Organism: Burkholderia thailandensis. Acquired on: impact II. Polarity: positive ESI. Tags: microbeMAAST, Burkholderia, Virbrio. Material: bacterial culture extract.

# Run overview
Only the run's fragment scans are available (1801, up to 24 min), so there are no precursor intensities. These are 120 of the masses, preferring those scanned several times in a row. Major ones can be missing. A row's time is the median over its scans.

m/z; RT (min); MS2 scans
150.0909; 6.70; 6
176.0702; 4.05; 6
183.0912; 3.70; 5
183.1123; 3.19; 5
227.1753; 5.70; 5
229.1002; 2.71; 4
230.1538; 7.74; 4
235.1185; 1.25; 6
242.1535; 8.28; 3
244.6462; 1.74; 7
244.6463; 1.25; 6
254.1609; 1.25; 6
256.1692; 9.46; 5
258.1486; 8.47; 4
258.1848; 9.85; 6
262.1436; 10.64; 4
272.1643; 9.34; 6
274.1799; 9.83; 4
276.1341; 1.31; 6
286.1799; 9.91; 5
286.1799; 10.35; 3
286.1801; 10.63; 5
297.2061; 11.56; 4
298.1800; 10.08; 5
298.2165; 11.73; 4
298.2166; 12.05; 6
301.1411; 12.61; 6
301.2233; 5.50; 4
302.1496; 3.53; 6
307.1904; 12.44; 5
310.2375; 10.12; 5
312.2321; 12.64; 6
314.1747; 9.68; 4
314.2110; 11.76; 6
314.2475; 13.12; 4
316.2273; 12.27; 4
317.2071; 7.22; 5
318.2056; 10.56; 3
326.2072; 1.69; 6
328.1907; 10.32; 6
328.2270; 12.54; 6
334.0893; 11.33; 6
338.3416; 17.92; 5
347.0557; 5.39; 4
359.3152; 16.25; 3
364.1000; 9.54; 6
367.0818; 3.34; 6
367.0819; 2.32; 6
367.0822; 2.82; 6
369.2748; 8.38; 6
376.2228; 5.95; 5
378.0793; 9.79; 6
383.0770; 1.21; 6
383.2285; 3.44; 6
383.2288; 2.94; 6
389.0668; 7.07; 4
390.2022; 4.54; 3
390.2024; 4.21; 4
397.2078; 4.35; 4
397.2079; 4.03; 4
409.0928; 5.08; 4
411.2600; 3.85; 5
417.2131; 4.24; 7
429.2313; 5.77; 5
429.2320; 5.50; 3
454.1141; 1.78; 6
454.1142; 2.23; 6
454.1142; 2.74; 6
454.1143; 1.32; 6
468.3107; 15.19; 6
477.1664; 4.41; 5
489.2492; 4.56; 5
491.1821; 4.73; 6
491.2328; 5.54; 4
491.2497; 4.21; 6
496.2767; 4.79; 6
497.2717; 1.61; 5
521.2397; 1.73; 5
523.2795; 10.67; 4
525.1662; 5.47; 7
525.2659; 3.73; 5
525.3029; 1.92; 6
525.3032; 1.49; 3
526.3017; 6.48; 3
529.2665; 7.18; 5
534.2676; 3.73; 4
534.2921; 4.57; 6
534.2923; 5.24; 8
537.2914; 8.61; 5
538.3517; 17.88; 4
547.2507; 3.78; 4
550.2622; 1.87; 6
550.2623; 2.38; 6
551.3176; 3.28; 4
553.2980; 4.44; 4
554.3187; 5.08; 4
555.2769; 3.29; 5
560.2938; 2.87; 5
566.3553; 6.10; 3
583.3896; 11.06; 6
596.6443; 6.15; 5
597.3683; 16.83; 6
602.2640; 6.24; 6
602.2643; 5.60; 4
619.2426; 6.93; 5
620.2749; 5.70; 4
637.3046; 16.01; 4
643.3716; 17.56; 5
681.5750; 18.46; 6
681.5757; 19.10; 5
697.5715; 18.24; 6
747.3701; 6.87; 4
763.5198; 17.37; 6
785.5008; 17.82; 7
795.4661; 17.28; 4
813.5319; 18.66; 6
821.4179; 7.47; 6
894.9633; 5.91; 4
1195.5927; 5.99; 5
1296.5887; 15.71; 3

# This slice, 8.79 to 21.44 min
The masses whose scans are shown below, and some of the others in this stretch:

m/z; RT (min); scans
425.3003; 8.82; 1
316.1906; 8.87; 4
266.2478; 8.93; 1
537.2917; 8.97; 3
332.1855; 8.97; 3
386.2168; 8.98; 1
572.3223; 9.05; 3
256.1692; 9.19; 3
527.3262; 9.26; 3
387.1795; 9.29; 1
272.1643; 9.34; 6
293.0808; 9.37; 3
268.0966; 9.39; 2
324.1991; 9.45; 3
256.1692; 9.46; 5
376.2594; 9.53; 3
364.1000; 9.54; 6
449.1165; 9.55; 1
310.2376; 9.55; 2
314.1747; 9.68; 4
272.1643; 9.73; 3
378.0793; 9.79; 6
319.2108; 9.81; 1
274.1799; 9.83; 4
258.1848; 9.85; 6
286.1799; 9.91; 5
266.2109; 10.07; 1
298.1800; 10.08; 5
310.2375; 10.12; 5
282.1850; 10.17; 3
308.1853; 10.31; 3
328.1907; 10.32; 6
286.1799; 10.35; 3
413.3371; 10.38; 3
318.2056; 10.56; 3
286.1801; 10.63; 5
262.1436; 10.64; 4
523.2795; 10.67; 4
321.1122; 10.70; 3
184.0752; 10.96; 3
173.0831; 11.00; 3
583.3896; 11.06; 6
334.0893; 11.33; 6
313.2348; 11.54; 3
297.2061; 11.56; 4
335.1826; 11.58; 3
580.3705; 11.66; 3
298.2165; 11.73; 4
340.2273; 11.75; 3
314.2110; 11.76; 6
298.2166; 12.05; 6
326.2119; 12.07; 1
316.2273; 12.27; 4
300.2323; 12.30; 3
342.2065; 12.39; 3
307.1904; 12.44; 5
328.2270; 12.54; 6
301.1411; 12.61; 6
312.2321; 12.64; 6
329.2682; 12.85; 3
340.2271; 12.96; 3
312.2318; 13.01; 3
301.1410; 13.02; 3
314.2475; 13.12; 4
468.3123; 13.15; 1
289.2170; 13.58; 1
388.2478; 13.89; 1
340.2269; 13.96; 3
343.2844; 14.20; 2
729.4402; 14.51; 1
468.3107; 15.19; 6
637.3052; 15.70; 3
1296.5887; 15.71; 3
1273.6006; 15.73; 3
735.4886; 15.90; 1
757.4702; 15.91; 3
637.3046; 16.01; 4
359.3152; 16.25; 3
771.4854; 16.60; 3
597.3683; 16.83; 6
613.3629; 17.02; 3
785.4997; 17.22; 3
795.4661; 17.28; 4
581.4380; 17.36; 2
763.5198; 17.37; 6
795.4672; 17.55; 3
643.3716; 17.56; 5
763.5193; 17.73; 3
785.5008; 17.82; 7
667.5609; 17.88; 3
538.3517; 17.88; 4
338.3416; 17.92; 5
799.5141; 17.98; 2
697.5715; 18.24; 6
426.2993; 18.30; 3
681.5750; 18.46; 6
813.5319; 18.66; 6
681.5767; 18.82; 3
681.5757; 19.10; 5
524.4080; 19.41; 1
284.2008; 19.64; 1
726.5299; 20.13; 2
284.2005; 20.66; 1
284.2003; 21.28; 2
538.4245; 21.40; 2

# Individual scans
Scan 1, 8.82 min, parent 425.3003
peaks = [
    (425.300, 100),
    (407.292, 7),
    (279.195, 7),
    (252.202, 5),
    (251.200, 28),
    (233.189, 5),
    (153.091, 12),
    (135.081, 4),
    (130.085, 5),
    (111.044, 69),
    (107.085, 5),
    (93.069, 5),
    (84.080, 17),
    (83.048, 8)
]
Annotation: Best ion formula, uncertain: C23H41N2O5+.
Fragment ions:
  83.048 C5H7O+
  84.080 C5H10N+
  93.069 C7H9+
  107.085 C8H11+
  111.044 C6H7O2+
  130.085 C6H12NO2+
  135.081 C9H11O+
  153.091 C9H13O2+
  233.189 C16H25O+
  251.200 C16H27O2+
  279.195 C17H27O3+
  425.300 C23H41N2O5+ (precursor)

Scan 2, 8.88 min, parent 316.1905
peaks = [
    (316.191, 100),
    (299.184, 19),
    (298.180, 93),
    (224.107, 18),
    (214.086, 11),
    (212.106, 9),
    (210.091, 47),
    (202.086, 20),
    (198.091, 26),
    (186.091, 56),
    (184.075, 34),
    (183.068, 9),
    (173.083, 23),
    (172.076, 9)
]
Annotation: Precursor loses H2O to 298.180. No formula scored well. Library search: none.

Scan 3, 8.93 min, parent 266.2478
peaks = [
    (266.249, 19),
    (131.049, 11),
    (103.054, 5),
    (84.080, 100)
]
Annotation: Ion formula C17H32NO+; adduct and structure open. This scan alone may not settle the call.
Fragment ions:
  84.080 C5H10N+
  103.054 C8H7+
  266.249 C17H32NO+ (precursor)

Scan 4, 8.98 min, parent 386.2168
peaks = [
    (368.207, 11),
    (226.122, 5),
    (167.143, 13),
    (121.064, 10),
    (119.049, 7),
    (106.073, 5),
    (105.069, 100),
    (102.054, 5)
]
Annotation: Best ion formula, uncertain: C19H32NO7+.
Fragment ions:
  102.054 C4H8NO2+
  105.069 C8H9+
  119.049 C8H7O+
  121.064 C8H9O+
  167.143 C11H19O+

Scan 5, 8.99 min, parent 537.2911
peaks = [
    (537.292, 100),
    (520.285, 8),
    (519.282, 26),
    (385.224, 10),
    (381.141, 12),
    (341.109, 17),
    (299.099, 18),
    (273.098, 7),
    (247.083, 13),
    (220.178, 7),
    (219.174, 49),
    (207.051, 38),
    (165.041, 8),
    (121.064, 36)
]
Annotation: Ion C26H41N4O8+, likely [M+H]+ of C26H40N4O8; structure open.
Fragment ions:
  121.064 C8H9O+
  165.041 C6H5N4O2+
  207.051 C8H7N4O3+
  219.174 C15H23O+
  247.083 C13H13NO4+•
  273.098 C13H13N4O3+
  299.099 C11H15N4O6+
  341.109 C15H19NO8+•
  381.141 C18H23NO8+•
  385.224 C23H31NO4+•
  537.292 C26H41N4O8+ (precursor)

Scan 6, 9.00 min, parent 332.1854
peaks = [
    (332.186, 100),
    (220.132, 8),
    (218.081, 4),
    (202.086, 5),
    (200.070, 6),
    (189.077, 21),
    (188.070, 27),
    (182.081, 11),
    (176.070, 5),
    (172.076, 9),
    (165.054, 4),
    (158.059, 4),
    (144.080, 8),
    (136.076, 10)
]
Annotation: Ion formula C19H26NO4+; adduct and structure open.
Fragment ions:
  136.076 C8H10NO+
  144.080 C10H10N+
  158.059 C10H8NO+
  165.054 C9H9O3+
  172.076 C11H10NO+
  176.070 C10H10NO2+
  182.081 C9H12NO3+
  188.070 C11H10NO2+
  189.077 C11H11NO2+•
  200.070 C12H10NO2+
  202.086 C12H12NO2+
  218.081 C12H12NO3+
  220.132 C13H18NO2+
  332.186 C19H26NO4+ (precursor)

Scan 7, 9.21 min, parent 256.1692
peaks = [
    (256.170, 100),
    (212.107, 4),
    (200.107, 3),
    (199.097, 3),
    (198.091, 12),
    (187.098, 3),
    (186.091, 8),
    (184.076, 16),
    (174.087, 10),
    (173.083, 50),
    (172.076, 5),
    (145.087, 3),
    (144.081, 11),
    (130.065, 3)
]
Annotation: Ranked ion formulas (unconfirmed): C17H22NO+ 0.92. If right, neutral C17H21NO, [M+H]+. Assuming C17H22NO+: assigned product ions: 212.107 C14H14NO+, 200.107 C13H14NO+, 198.091 C13H12NO+, 186.091 C12H12NO+, 184.076 C12H10NO+, 172.076 C11H10NO+, 144.081 C10H10N+, 130.065 C9H8N+. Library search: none.

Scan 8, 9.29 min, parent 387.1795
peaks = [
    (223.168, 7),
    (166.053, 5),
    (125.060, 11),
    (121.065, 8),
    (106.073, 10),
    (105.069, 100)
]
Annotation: Ion formula C22H27O6+; adduct and structure open.
Fragment ions:
  105.069 C8H9+
  121.065 C8H9O+
  125.060 C7H9O2+
  223.168 C14H23O2+

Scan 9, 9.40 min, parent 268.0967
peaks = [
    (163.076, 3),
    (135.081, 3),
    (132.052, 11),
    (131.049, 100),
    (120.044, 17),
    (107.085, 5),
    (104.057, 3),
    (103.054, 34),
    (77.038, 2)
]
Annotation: Ion formula C16H14NO3+; adduct and structure open.
Fragment ions:
  103.054 C8H7+
  120.044 C7H6NO+
  131.049 C9H7O+

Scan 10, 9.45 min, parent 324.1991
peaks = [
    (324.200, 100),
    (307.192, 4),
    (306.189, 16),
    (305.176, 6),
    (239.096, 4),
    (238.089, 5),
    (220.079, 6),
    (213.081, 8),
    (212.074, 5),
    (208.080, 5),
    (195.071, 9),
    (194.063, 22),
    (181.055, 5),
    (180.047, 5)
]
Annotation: Best ion formula, uncertain: C18H30NO2S+.
Fragment ions:
  180.047 C9H10NOS+
  181.055 C9H11NOS+•
  194.063 C10H12NOS+
  195.071 C10H13NOS+•
  212.074 C10H14NO2S+
  213.081 C10H15NO2S+•
  238.089 C12H16NO2S+ (C6H14 lost)
  239.096 C12H17NO2S+•
  324.200 C18H30NO2S+ (precursor)

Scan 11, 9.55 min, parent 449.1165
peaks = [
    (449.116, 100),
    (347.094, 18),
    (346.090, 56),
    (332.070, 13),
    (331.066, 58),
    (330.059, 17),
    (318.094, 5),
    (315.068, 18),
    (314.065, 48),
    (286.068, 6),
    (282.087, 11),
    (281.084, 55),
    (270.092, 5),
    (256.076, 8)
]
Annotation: Best ion formula, uncertain: C24H21N2O5S+.

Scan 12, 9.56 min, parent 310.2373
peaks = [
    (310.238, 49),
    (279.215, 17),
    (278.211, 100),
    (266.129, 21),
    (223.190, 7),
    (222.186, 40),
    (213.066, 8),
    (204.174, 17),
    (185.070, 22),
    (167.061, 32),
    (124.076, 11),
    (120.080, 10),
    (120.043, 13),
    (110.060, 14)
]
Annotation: Precursor loses CH4O to 278.211. Small ions: 124.076 C7H10NO+, 120.080 C8H10N+, 110.060 C6H8NO+. No formula scored well. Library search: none.

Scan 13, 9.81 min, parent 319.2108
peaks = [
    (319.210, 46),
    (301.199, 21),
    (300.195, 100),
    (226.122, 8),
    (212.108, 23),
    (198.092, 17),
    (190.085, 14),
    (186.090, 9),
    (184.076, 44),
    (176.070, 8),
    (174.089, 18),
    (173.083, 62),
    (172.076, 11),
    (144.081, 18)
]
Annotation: No formula scored well. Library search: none.

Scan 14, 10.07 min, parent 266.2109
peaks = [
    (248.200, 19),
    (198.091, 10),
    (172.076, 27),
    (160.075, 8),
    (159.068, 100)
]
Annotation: Precursor loses H2O to 248.200. No formula scored well. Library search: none.

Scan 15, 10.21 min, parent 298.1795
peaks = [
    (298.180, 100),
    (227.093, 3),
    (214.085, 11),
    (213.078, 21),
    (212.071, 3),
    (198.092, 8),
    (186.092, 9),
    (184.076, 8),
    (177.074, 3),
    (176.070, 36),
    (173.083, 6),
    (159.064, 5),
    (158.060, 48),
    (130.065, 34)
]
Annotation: Ion formula C19H24NO2+; adduct and structure open.
Fragment ions:
  130.065 C9H8N+
  158.060 C10H8NO+
  173.083 C11H11NO+•
  176.070 C10H10NO2+
  184.076 C12H10NO+
  186.092 C12H12NO+
  198.092 C13H12NO+
  212.071 C13H10NO2+ (C6H14 lost)
  213.078 C13H11NO2+•
  214.085 C13H12NO2+ (C6H12 lost)
  298.180 C19H24NO2+ (precursor)

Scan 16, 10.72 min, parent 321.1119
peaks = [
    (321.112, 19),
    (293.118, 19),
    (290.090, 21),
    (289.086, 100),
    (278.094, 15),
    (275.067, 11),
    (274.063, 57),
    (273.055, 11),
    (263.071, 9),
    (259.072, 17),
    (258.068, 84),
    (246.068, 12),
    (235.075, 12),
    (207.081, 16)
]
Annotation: Ion C20H17O4+, likely [M+H]+ of C20H16O4; structure open.

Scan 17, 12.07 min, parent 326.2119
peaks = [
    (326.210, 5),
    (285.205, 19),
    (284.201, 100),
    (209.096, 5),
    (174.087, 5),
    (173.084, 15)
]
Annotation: Ion C21H28NO2+, likely [M+H]+ of C21H27NO2; structure open. Likely class: Quinolines and derivatives.
Fragment ions:
  173.084 C11H11NO+•
  284.201 C19H26NO+ (C2H2O lost)
  326.210 C21H28NO2+ (precursor)
Possible structures for C21H27NO2 [M+H]+ (probability):
  [3-methyl-2-[(E)-non-2-enyl]quinolin-4-yl] acetate, CCCCCCC=CCc1nc2ccccc2c(OC(C)=O)c1C: 36%
  not listed: 64%

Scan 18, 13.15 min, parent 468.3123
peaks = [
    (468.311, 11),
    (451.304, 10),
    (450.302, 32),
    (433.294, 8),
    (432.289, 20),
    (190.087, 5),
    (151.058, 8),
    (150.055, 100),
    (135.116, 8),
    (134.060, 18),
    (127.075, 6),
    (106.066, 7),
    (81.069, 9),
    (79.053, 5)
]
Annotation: Ion C29H42NO4+, likely [M+H]+ of C29H41NO4; structure open.
Fragment ions:
  79.053 C6H7+
  81.069 C6H9+
  106.066 C7H8N+
  127.075 C7H11O2+
  134.060 C8H8NO+
  135.116 C10H15+
  150.055 C8H8NO2+
  432.289 C29H38NO2+ (2 H2O lost)
  468.311 C29H42NO4+ (precursor)
Possible structures for C29H41NO4 [M+H]+ (probability):
  Xanthomonic acid, CC(=CCCC(C)=CCc1cc(C(=O)O)ccc1N)CCC=C(C)CCC=C(C)CCC(=O)O: 48%
  not listed: 52%

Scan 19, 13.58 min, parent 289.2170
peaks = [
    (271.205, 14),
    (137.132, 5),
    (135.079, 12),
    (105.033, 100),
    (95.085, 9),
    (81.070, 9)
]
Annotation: Ion C19H29O2+, likely [M+H]+ of C19H28O2; structure open.
Fragment ions:
  81.070 C6H9+
  95.085 C7H11+
  105.033 C7H5O+
  135.079 C9H11O+
  137.132 C10H17+
  271.205 C19H27O+ (H2O lost)
Possible structures for C19H28O2 [M+H]+ (probability):
  2-methyl-1-phenyldodecane-1,3-dione, CCCCCCCCCC(=O)C(C)C(=O)c1ccccc1: 10%
  not listed: 90%

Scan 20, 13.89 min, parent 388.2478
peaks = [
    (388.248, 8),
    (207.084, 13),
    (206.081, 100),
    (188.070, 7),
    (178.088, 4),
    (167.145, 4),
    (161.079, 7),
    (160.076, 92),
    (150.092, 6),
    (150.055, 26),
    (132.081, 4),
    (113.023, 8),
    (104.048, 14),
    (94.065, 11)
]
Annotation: Precursor ion composition C23H34NO4+; no structure assigned.
Fragment ions:
  94.065 C6H8N+
  104.048 C7H6N+
  113.023 C5H5O3+
  150.055 C8H8NO2+
  160.076 C10H10NO+
  188.070 C11H10NO2+
  206.081 C11H12NO3+
  388.248 C23H34NO4+ (precursor)

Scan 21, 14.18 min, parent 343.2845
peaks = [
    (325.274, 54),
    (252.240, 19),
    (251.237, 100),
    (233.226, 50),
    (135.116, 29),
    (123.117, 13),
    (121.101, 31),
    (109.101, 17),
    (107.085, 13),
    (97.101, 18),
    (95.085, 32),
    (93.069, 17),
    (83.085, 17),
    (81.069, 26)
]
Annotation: Ion formula C20H39O4+; adduct and structure open.
Fragment ions:
  81.069 C6H9+
  83.085 C6H11+
  93.069 C7H9+
  95.085 C7H11+
  97.101 C7H13+
  107.085 C8H11+
  109.101 C8H13+
  121.101 C9H13+
  123.117 C9H15+
  135.116 C10H15+
  233.226 C17H29+

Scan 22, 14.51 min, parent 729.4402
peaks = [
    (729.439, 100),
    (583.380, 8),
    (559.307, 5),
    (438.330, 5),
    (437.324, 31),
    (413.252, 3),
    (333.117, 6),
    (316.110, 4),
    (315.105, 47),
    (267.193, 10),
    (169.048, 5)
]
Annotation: Ion C36H66NaO13+, likely [M+Na]+ of C36H66O13; structure open. Likely class: Fatty Acyls.
Fragment ions:
  267.193 C14H28NaO3+
  315.105 C14H19O8+
  333.117 C14H21O9+
  413.252 C22H37O7+
  437.324 C26H45O5+
  559.307 C26H48NaO11+
  583.380 C30H56NaO9+
  729.439 C36H66NaO13+ (precursor)
Possible structures for C36H66O13 [M+Na]+ (probability):
  CCCCCCCCCCCC(CC(=O)OC(CCCCCCC)CC(=O)O)OC1OC(C)C(O)C(O)C1OC1OC(C)C(O)C(O)C1O (in silico): 19%
  not listed: 81%

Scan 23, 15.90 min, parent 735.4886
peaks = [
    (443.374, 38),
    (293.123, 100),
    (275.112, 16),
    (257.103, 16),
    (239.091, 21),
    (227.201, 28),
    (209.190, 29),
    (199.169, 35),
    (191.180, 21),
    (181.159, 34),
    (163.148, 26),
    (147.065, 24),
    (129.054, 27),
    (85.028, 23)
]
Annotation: Ion C38H71O13+, likely [M+H]+ of C38H70O13; structure open.
Fragment ions:
  85.028 C4H5O2+
  129.054 C6H9O3+
  147.065 C6H11O4+
  163.148 C12H19+
  181.159 C12H21O+
  191.180 C14H23+
  199.169 C12H23O2+
  209.190 C14H25O+
  227.201 C14H27O2+
  239.091 C12H15O5+
  275.112 C12H19O7+
Possible structures for C38H70O13 [M+H]+ (probability):
  CCCCCCCCCCCC(CC(=O)OC(CCCCCCCCC)CC(=O)O)OC1OC(C)C(O)C(O)C1OC1OC(C)C(O)C(O)C1O (in silico): 12%
  CCCCCCCCCCCC(CC(=O)O)OC(=O)CC(CCCCCCCCC)OC1OC(C)C(O)C(O)C1OC1OC(C)C(O)C(O)C1O (in silico): 6%
  not listed: 82%

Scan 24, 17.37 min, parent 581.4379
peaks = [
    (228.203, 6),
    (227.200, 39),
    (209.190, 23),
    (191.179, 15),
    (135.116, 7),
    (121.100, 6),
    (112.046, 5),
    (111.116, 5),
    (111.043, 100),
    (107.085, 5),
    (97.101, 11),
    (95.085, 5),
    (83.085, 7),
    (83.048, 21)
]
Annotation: Ranked ion formulas (unconfirmed): C32H62NaO7+ 0.57. If right, neutral C32H62O7, [M+Na]+. Assuming C32H62NaO7+: assigned product ions: 227.200 C14H27O2+, 209.190 C14H25O+, 191.179 C14H23+, 135.116 C10H15+, 121.100 C9H13+, 111.116 C8H15+, 111.043 C6H7O2+, 107.085 C8H11+, 97.101 C7H13+, 95.085 C7H11+, 83.085 C6H11+, 83.048 C5H7O+. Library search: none.

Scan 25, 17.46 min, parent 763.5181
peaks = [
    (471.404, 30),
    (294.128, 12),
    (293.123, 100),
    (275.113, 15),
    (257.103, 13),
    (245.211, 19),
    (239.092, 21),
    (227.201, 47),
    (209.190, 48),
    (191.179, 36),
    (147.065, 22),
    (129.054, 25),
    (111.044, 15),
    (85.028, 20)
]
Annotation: [M+H]+ of C40H74O13; a weak lead is CCCCCCCCCCCC(CC(=O)O)OC(=O)CC(CCCCCCCCCCC)OC1OC(C)C(O)C(O)C1OC1OC(C)C(O)C(O)C1O or something close to it.
Fragment ions:
  85.028 C4H5O2+
  111.044 C6H7O2+
  129.054 C6H9O3+
  147.065 C6H11O4+
  191.179 C14H23+
  209.190 C14H25O+
  227.201 C14H27O2+
  239.092 C12H15O5+
  245.211 C14H29O3+
  293.123 C12H21O8+
  471.404 C28H55O5+

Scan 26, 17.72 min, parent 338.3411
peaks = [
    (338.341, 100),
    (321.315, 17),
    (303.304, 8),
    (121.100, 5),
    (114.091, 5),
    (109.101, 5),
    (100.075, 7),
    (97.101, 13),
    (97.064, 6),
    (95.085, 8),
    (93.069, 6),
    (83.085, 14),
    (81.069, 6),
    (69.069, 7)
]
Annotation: FA 22:1 amide, C22H43NO, [M+H]+ (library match).
Fragment ions:
  81.069 C6H9+
  83.085 C6H11+
  93.069 C7H9+
  95.085 C7H11+
  97.064 C6H9O+
  97.101 C7H13+
  100.075 C5H10NO+
  109.101 C8H13+
  114.091 C6H12NO+
  121.100 C9H13+
  303.304 C22H39+ (H2O + NH3 lost)
  321.315 C22H41O+ (NH3 lost)
  338.341 C22H44NO+ (precursor)

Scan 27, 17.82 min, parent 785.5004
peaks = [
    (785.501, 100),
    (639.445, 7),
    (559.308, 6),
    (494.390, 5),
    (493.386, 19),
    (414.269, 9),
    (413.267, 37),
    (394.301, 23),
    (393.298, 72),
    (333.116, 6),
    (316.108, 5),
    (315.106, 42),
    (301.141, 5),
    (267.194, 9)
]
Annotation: Ion C40H74NaO13+, likely [M+Na]+ of C40H74O13; structure open.
Fragment ions:
  267.194 C16H27O3+
  315.106 C14H19O8+
  333.116 C14H21O9+
  393.298 C24H41O4+
  413.267 C26H37O4+
  639.445 C36H63O9+
  785.501 C40H74NaO13+ (precursor)
Possible structures for C40H74O13 [M+Na]+ (probability):
  CCCCCCCCCCCC(CC(=O)O)OC(=O)CC(CCCCCCCCCCC)OC1OC(C)C(O)C(O)C1OC1OC(C)C(O)C(O)C1O: 31%
  CCCCCCCCCCCC(O)CC(=O)C(C(=O)O)(C(O)CCCCCCCCCCC)C1OC(C)C(O)C(O)C1OC1OC(C)C(O)C(O)C1O: 3%
  not listed: 66%

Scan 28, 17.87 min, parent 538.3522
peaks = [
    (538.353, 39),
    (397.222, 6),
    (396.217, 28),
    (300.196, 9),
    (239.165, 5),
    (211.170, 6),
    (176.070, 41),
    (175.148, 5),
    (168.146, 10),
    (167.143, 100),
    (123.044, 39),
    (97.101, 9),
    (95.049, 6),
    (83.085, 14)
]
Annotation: The ion is best explained as C33H48NO5+.
Fragment ions:
  83.085 C6H11+
  95.049 C6H7O+
  97.101 C7H13+
  123.044 C7H7O2+
  167.143 C11H19O+
  175.148 C13H19+
  176.070 C10H10NO2+
  211.170 C13H23O2+
  396.217 C24H30NO4+
  538.353 C33H48NO5+ (precursor)

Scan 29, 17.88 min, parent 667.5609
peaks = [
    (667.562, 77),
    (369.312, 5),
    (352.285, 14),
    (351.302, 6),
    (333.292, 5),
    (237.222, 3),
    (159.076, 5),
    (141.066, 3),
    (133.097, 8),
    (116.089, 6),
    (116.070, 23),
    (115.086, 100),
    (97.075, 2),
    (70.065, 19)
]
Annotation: Ion C39H75N2O6+, likely [M+H]+ of C39H74N2O6; structure open.
Fragment ions:
  70.065 C4H8N+
  115.086 C5H11N2O+
  116.070 C5H10NO2+
  133.097 C5H13N2O2+
  159.076 C6H11N2O3+
  352.285 C24H36N2+•
  667.562 C39H75N2O6+ (precursor)
Possible structures for C39H74N2O6 [M+H]+ (probability):
  CCCCCCC=CCCCCCCCC(O)CC(=O)OC(CCCCCCCCCCCCC)CC(=O)NC(CCCN)C(=O)O (in silico): 11%
  not listed: 89%

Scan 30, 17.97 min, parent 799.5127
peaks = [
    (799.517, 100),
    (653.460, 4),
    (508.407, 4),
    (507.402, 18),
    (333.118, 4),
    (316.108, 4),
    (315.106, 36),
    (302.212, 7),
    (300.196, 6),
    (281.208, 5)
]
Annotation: Ion C41H76NaO13+, likely [M+Na]+ of C41H76O13; structure open.
Fragment ions:
  281.208 C15H30NaO3+
  315.106 C14H19O8+
  333.118 C14H21O9+
  507.402 C31H55O5+
  799.517 C41H76NaO13+ (precursor)

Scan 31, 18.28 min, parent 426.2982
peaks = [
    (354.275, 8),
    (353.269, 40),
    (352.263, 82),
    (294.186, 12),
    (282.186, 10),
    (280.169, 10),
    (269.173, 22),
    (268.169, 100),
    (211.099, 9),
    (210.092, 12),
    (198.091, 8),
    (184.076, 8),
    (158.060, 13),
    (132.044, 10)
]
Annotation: Best ion formula, uncertain: C27H40NO3+.
Fragment ions:
  132.044 C8H6NO+
  158.060 C10H8NO+
  198.091 C13H12NO+
  268.169 C18H22NO+
  280.169 C19H22NO+
  352.263 C24H34NO+ (C3H6O2 lost)

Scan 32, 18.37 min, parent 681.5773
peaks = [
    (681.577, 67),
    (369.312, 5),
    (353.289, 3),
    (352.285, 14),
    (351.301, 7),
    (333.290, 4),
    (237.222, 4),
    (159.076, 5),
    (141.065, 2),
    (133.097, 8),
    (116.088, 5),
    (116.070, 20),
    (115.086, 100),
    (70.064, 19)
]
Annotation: [M+H]+ of C40H76N2O6; a weak lead is CCCCCCCCCCCCCC(CC(=O)NC(CCCN)C(=O)O)OC(=O)CC(O)CCCCCCCC1CC1CCCCCC or something close to it.
Fragment ions:
  70.064 C4H8N+
  115.086 C5H11N2O+
  116.070 C5H10NO2+
  133.097 C5H13N2O2+
  159.076 C6H11N2O3+
  333.290 C21H37N2O+
  352.285 C24H36N2+•
  681.577 C40H77N2O6+ (precursor)

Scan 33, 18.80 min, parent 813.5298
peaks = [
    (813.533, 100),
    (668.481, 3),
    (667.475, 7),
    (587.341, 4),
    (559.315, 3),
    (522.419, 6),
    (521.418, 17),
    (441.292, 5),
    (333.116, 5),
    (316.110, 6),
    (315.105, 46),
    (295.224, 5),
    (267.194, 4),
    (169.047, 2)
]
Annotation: Ion C42H78NaO13+, likely [M+Na]+ of C42H78O13; structure open.

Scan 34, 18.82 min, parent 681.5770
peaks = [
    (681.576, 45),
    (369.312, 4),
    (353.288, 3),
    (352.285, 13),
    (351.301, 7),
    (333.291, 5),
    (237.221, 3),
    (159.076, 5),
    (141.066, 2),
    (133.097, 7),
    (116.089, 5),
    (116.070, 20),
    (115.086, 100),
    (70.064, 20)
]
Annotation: [M+H]+ of C40H76N2O6; a weak lead is CCCCCCCCCCCCCC(CC(=O)NC(CCCN)C(=O)O)OC(=O)CC(O)CCCCCCCC1CC1CCCCCC or something close to it.
Fragment ions:
  70.064 C4H8N+
  115.086 C5H11N2O+
  116.070 C5H10NO2+
  133.097 C5H13N2O2+
  159.076 C6H11N2O3+
  352.285 C24H36N2+•
  681.576 C40H77N2O6+ (precursor)

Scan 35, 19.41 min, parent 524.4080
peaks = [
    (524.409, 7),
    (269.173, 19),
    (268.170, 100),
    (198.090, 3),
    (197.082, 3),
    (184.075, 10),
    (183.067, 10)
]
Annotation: Best ion formula, uncertain: C34H54NO3+.
Fragment ions:
  184.075 C12H10NO+
  268.170 C18H22NO+
  524.409 C34H54NO3+ (precursor)

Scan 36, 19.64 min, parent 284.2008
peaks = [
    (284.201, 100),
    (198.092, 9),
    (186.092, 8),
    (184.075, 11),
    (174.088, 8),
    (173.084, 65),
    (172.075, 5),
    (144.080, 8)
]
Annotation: Tentatively 3-methyl-2-[(E)-non-2-enyl]-1H-quinolin-4-one, CCCCCCC=CCc1[nH]c2ccccc2c(=O)c1C (C19H25NO, [M+H]+). Likely class: Quinolines and derivatives.
Fragment ions:
  144.080 C10H10N+
  172.075 C11H10NO+
  173.084 C11H11NO+•
  184.075 C12H10NO+
  186.092 C12H12NO+ (C7H14 lost)
  284.201 C19H26NO+ (precursor)
Possible structures for C19H25NO [M+H]+ (probability):
  3-methyl-2-[(E)-non-2-enyl]-1H-quinolin-4-one, CCCCCCC=CCc1[nH]c2ccccc2c(=O)c1C: 62%
  2-methyl-3-[(Z)-non-2-enyl]-1H-quinolin-4-one, CCCCCCC=CCc1c(C)[nH]c2ccccc2c1=O: 6%
  not listed: 32%

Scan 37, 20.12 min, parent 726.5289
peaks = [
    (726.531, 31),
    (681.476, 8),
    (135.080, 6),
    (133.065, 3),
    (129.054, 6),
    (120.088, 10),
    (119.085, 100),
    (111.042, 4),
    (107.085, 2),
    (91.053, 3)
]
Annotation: Ranked ion formulas (unconfirmed): C44H72NO7+ 0.72. If right, neutral C44H71NO7, [M+H]+. Assuming C44H72NO7+: fragment formulas: 135.080 C9H11O+, 129.054 C6H9O3+, 119.085 C9H11+. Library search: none.

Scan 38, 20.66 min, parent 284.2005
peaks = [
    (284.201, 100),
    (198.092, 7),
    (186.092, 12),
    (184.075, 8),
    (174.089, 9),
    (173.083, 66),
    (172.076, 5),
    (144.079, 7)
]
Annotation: Tentatively 3-methyl-2-[(E)-non-2-enyl]-1H-quinolin-4-one, CCCCCCC=CCc1[nH]c2ccccc2c(=O)c1C (C19H25NO, [M+H]+).
Fragment ions:
  144.079 C10H10N+
  172.076 C11H10NO+
  173.083 C11H11NO+•
  184.075 C12H10NO+
  198.092 C13H12NO+ (C6H14 lost)
  284.201 C19H26NO+ (precursor)
Possible structures for C19H25NO [M+H]+ (probability):
  3-methyl-2-[(E)-non-2-enyl]-1H-quinolin-4-one, CCCCCCC=CCc1[nH]c2ccccc2c(=O)c1C: 62%
  2-methyl-3-[(Z)-non-2-enyl]-1H-quinolin-4-one, CCCCCCC=CCc1c(C)[nH]c2ccccc2c1=O: 6%
  not listed: 32%

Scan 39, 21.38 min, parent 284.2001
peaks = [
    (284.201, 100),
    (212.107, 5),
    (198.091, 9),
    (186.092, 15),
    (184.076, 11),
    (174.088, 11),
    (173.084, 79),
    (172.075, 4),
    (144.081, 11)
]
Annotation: Tentatively 3-methyl-2-[(E)-non-2-enyl]-1H-quinolin-4-one, CCCCCCC=CCc1[nH]c2ccccc2c(=O)c1C (C19H25NO, [M+H]+).
Fragment ions:
  144.081 C10H10N+
  172.075 C11H10NO+
  173.084 C11H11NO+•
  184.076 C12H10NO+
  186.092 C12H12NO+ (C7H14 lost)
  198.091 C13H12NO+ (C6H14 lost)
  212.107 C14H14NO+ (C5H12 lost)
  284.201 C19H26NO+ (precursor)
Possible structures for C19H25NO [M+H]+ (probability):
  3-methyl-2-[(E)-non-2-enyl]-1H-quinolin-4-one, CCCCCCC=CCc1[nH]c2ccccc2c(=O)c1C: 62%
  2-methyl-3-[(Z)-non-2-enyl]-1H-quinolin-4-one, CCCCCCC=CCc1c(C)[nH]c2ccccc2c1=O: 6%
  not listed: 32%

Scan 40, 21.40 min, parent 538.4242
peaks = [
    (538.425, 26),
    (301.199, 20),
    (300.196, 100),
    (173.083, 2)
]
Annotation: Best ion formula, uncertain: C35H56NO3+.

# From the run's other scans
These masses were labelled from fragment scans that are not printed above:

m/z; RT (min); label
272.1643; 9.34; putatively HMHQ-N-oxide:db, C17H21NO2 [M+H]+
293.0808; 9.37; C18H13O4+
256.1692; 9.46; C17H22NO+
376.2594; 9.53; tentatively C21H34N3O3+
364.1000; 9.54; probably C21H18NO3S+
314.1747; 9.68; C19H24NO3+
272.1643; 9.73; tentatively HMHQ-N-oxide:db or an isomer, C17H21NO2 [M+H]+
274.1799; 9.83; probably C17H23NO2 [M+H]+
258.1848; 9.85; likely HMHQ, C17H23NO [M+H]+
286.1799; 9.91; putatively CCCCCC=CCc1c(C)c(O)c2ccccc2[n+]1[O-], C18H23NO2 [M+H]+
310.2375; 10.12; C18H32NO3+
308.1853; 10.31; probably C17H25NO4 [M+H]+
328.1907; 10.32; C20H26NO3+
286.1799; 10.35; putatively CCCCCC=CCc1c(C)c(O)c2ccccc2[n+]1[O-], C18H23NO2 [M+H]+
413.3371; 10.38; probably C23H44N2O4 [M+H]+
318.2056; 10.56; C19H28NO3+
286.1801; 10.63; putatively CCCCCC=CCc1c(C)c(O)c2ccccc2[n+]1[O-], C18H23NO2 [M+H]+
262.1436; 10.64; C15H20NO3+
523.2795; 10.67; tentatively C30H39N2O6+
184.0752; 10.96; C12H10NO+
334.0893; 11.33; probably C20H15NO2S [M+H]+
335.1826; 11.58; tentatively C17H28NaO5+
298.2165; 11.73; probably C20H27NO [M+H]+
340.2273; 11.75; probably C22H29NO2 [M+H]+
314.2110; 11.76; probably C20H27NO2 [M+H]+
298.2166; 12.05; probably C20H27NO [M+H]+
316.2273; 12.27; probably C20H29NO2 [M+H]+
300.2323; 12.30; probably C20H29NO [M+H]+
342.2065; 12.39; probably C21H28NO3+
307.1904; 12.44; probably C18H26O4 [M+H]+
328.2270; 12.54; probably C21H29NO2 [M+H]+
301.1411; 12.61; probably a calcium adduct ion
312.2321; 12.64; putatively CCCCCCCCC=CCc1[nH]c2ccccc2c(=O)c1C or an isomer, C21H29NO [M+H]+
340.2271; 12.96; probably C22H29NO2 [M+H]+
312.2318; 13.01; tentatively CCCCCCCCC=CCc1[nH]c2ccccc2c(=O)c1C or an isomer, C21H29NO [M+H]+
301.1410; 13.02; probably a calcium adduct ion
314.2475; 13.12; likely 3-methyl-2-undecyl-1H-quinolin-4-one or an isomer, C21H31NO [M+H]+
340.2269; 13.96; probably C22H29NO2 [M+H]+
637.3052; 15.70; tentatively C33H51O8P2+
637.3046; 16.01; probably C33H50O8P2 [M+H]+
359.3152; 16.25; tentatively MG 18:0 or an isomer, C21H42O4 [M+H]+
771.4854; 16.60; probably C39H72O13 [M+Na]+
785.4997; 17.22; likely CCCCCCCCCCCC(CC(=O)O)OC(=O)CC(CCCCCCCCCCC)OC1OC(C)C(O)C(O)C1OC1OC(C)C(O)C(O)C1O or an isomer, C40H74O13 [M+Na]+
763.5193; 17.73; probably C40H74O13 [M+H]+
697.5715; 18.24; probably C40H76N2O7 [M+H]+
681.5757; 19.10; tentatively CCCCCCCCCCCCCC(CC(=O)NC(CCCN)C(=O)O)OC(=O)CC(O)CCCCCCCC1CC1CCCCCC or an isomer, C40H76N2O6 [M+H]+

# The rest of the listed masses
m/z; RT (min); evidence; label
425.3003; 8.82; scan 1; tentatively C23H41N2O5+
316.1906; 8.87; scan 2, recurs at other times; unassigned (perhaps background, or a peak's tail)
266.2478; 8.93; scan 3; probably C17H32NO+
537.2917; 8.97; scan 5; probably C26H40N4O8 [M+H]+
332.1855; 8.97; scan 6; C19H26NO4+
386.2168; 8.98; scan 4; tentatively C19H32NO7+
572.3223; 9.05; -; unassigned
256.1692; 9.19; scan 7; unassigned
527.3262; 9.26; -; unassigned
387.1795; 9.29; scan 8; C22H27O6+
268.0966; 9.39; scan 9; C16H14NO3+
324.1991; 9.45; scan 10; tentatively C18H30NO2S+
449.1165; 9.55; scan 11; tentatively C24H21N2O5S+
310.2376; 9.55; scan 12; unassigned
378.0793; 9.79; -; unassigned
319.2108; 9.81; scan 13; unassigned
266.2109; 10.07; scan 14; unassigned
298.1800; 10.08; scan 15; C19H24NO2+
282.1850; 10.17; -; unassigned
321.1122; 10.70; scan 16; probably C20H16O4 [M+H]+
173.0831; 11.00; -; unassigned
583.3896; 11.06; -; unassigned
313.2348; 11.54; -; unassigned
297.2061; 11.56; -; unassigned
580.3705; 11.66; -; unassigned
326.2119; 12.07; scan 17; probably C21H27NO2 [M+H]+
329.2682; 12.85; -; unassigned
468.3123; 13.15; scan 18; probably C29H41NO4 [M+H]+
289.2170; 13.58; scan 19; probably C19H28O2 [M+H]+
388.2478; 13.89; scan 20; C23H34NO4+
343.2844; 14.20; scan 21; C20H39O4+
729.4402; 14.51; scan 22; probably C36H66O13 [M+Na]+
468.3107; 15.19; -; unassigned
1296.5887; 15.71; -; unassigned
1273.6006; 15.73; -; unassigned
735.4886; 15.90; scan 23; probably C38H70O13 [M+H]+
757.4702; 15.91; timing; probably [M+Na]+ of the molecule that gives 735.4886 (C38H70O13)
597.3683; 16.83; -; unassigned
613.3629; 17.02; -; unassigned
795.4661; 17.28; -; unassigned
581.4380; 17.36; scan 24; unassigned
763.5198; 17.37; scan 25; tentatively CCCCCCCCCCCC(CC(=O)O)OC(=O)CC(CCCCCCCCCCC)OC1OC(C)C(O)C(O)C1OC1OC(C)C(O)C(O)C1O or an isomer, C40H74O13 [M+H]+
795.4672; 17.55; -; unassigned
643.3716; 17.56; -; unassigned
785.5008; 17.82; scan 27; probably C40H74O13 [M+Na]+
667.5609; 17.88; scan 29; probably C39H74N2O6 [M+H]+
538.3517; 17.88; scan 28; C33H48NO5+
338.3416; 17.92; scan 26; putatively FA 22:1 amide, C22H43NO [M+H]+, usually a lab contaminant
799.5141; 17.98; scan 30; probably C41H76O13 [M+Na]+
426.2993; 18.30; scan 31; tentatively C27H40NO3+
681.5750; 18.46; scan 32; tentatively CCCCCCCCCCCCCC(CC(=O)NC(CCCN)C(=O)O)OC(=O)CC(O)CCCCCCCC1CC1CCCCCC or an isomer, C40H76N2O6 [M+H]+
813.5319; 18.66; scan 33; probably C42H78O13 [M+Na]+
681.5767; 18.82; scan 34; tentatively CCCCCCCCCCCCCC(CC(=O)NC(CCCN)C(=O)O)OC(=O)CC(O)CCCCCCCC1CC1CCCCCC or an isomer, C40H76N2O6 [M+H]+
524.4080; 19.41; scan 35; tentatively C34H54NO3+
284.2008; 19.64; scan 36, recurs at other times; tentatively 3-methyl-2-[(E)-non-2-enyl]-1H-quinolin-4-one, C19H25NO [M+H]+ (perhaps background, or a peak's tail)
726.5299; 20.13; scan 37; unassigned
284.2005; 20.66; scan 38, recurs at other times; tentatively 3-methyl-2-[(E)-non-2-enyl]-1H-quinolin-4-one, C19H25NO [M+H]+ (perhaps background, or a peak's tail)
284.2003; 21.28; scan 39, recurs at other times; tentatively 3-methyl-2-[(E)-non-2-enyl]-1H-quinolin-4-one, C19H25NO [M+H]+ (perhaps background, or a peak's tail)
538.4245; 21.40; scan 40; tentatively C35H56NO3+

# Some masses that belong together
- At 15.90 min, 2 masses probably come from one molecule, C38H70O13: 735.4886 [M+H]+ and 757.4702 [M+Na]+.